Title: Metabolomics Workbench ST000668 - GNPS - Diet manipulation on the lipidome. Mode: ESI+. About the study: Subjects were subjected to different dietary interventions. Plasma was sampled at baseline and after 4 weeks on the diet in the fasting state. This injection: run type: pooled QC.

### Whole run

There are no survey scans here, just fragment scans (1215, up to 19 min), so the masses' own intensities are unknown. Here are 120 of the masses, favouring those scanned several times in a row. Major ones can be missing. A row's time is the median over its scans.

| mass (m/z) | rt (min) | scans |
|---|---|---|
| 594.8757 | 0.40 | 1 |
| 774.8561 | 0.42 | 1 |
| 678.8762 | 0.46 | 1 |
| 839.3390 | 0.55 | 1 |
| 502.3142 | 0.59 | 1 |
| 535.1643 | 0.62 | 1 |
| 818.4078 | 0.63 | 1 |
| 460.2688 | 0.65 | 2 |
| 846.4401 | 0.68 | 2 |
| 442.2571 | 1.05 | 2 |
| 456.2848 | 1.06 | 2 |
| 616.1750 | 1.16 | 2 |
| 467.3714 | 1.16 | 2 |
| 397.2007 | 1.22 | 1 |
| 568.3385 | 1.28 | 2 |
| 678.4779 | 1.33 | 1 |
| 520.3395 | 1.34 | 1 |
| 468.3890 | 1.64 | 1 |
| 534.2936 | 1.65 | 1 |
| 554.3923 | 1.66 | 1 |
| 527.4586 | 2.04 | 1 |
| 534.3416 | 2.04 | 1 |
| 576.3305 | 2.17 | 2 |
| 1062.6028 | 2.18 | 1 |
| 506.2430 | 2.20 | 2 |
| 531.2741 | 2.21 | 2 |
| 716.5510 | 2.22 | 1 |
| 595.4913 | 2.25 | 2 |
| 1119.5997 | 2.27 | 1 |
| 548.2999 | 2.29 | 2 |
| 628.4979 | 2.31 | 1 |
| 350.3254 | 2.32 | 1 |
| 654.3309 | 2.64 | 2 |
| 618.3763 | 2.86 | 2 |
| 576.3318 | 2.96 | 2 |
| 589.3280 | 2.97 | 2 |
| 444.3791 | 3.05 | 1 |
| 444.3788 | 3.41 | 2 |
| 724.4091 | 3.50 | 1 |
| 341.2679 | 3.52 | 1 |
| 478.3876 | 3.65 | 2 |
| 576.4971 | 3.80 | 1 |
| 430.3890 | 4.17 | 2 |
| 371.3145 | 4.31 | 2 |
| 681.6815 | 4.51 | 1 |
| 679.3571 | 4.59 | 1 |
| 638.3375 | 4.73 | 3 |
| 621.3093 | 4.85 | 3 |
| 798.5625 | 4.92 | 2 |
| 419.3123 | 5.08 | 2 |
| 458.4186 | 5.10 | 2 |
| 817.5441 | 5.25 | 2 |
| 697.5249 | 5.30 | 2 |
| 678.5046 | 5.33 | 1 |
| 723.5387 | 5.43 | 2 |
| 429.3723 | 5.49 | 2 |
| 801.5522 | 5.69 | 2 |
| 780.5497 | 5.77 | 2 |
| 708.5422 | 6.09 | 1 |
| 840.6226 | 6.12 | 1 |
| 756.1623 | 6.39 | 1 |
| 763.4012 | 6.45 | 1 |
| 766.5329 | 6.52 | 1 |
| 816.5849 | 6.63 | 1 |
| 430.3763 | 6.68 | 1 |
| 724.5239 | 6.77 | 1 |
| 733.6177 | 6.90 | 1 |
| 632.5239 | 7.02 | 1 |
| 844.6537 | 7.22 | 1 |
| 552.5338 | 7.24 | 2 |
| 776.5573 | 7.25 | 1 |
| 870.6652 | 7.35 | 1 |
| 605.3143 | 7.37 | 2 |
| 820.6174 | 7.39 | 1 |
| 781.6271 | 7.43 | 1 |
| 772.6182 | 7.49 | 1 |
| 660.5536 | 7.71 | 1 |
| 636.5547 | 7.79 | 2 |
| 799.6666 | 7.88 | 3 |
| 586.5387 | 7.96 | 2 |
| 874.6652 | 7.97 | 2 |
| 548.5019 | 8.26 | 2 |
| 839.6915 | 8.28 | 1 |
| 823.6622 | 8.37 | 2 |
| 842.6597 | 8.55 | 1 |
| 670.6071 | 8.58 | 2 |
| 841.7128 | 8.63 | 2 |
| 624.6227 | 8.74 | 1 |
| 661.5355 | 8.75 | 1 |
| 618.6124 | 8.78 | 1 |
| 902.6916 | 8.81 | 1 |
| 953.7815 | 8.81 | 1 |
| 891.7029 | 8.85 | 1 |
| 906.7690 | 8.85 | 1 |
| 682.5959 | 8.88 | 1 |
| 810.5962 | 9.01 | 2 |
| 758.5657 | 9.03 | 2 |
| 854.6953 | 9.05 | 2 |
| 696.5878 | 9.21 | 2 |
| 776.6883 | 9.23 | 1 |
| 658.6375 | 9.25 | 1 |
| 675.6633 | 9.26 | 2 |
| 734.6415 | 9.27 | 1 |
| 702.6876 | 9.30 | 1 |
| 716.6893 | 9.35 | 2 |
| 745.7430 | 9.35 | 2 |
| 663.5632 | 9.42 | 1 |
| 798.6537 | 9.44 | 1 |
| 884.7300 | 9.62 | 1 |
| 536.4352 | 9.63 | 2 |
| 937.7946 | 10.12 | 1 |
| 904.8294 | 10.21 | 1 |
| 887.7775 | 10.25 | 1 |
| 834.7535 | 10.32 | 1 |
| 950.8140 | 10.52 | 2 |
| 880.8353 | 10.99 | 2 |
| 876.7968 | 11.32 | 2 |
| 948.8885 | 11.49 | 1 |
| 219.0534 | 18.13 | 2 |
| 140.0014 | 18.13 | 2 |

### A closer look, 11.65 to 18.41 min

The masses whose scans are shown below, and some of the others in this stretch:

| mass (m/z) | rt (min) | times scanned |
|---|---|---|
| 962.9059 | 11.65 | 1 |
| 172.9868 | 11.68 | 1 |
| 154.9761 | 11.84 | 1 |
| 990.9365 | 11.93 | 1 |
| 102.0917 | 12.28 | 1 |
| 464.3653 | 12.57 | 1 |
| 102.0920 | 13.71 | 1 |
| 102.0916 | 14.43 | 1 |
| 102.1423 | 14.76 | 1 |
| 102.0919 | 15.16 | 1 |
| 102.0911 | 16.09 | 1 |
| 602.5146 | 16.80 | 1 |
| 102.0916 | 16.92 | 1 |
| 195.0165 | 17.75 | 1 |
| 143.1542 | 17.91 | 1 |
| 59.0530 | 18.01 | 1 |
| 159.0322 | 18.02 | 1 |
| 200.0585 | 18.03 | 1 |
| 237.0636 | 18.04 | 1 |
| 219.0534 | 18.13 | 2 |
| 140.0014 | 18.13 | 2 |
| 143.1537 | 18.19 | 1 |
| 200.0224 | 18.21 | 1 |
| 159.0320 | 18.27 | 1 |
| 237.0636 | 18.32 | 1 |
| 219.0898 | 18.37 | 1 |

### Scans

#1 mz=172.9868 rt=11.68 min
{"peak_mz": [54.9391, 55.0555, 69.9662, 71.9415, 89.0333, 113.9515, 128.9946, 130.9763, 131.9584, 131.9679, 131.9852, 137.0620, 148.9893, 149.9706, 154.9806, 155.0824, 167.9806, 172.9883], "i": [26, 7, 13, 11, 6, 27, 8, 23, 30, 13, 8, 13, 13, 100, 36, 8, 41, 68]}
Likely inorganic or metal-containing ion. Confidence 0.80.

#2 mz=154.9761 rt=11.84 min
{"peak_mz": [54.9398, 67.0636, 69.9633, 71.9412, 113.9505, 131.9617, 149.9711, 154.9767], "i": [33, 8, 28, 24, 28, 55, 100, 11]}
Likely inorganic or metal-containing ion. Confidence 0.80.

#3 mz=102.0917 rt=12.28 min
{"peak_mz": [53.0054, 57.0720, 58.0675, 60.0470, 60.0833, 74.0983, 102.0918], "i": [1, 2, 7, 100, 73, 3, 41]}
Ion formula probably C5H12NO+.

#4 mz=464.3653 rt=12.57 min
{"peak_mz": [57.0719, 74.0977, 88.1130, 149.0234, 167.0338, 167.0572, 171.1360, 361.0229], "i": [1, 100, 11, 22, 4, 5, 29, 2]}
By mass alone: 88.1130 C5H14N+, 74.0977 C4H12N+. No confident formula. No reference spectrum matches.

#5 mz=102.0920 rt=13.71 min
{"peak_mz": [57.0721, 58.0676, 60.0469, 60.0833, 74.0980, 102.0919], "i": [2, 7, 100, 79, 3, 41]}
Ion formula probably C5H12NO+.

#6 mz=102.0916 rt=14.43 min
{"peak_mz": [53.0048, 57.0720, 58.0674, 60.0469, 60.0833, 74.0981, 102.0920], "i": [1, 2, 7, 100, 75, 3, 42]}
Ion formula probably C5H12NO+.

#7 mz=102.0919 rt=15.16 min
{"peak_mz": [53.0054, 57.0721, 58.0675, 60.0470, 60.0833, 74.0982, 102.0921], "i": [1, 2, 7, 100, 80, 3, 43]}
Ion formula probably C5H12NO+.

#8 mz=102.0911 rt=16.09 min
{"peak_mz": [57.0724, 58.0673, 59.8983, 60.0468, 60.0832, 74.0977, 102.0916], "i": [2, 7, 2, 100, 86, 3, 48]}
Ion formula probably C5H12NO+.

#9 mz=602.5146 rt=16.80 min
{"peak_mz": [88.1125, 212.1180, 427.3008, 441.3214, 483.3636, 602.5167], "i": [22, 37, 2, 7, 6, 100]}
By mass alone: 88.1125 C5H14N+. Formula candidates: C38H68NO4+, score 0.17. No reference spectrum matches.

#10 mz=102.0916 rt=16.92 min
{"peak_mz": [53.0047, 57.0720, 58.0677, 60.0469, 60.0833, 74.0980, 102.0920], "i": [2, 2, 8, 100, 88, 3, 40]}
Ion formula probably C5H12NO+.

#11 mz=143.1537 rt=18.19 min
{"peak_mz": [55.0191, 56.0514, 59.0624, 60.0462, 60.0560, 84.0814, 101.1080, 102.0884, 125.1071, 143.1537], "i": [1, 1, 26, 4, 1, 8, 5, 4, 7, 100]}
Ion C8H19N2+, likely [M+H]+ of C8H18N2; structure open.

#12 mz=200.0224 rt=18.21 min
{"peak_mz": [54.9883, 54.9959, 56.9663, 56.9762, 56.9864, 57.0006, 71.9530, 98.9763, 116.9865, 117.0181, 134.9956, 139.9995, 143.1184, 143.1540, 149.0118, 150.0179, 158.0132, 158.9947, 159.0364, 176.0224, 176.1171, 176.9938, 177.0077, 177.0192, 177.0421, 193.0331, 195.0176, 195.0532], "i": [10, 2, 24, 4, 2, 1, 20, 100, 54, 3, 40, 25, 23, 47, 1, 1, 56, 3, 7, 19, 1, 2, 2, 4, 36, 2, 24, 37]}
Probably not a sample metabolite as such: calcium adduct ion, CaC6H10NO4+. Confidence 0.80.

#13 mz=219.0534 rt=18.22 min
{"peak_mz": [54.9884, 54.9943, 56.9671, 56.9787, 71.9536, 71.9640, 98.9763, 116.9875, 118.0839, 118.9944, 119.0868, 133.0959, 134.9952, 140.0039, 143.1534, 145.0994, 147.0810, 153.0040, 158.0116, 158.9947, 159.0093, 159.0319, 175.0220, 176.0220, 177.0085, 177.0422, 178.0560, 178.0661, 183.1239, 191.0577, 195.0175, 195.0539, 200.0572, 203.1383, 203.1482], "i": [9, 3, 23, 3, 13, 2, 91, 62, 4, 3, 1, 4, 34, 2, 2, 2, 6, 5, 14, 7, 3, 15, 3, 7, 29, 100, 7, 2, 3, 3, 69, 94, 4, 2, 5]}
Precursor loses C2H2O to 177.0422, C3H6 to 177.0085, C2H4O2 to 159.0319. No confident formula. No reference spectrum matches.

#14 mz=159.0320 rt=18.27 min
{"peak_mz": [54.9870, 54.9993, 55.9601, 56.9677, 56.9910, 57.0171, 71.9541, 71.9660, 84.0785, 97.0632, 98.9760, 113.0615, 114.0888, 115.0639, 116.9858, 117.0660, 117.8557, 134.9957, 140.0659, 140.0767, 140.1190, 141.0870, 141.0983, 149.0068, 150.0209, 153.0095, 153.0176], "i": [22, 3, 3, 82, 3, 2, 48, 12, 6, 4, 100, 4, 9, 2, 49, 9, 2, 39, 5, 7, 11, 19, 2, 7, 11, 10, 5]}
Likely inorganic or metal-containing ion. Confidence 0.80.

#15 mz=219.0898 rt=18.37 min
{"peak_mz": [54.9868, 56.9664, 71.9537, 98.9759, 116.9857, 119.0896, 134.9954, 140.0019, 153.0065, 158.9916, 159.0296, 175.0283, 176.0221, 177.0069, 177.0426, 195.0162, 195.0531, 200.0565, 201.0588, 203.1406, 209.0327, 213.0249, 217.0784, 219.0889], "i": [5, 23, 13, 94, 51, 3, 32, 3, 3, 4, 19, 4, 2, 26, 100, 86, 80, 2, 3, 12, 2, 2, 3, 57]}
Likely metal adduct ion. Confidence 0.55.

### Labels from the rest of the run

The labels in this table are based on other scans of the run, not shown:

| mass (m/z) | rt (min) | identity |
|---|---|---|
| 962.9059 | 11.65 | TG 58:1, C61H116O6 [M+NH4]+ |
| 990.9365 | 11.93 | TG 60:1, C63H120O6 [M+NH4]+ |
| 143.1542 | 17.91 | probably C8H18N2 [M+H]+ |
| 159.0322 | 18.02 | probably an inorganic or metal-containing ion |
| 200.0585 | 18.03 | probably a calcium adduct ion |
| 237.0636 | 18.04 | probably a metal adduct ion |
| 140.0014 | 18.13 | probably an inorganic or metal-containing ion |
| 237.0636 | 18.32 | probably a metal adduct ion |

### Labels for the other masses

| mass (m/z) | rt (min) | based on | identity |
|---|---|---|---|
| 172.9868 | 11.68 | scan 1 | probably an inorganic or metal-containing ion |
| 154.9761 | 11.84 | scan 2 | probably an inorganic or metal-containing ion |
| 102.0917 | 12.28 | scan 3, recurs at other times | tentatively C5H12NO+ (perhaps background, or a peak's tail) |
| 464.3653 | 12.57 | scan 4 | unassigned |
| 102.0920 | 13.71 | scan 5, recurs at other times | tentatively C5H12NO+ (perhaps background, or a peak's tail) |
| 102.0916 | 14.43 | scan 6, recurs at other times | tentatively C5H12NO+ (perhaps background, or a peak's tail) |
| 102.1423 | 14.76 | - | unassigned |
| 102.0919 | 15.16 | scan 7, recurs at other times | tentatively C5H12NO+ (perhaps background, or a peak's tail) |
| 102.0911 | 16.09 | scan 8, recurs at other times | tentatively C5H12NO+ (perhaps background, or a peak's tail) |
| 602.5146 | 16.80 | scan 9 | unassigned |
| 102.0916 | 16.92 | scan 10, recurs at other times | tentatively C5H12NO+ (perhaps background, or a peak's tail) |
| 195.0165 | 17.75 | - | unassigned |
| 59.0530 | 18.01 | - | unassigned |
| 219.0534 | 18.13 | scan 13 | unassigned |
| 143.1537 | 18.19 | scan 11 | probably C8H18N2 [M+H]+ |
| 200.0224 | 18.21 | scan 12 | probably a calcium adduct ion |
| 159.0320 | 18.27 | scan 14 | probably an inorganic or metal-containing ion |
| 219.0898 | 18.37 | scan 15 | probably a metal adduct ion |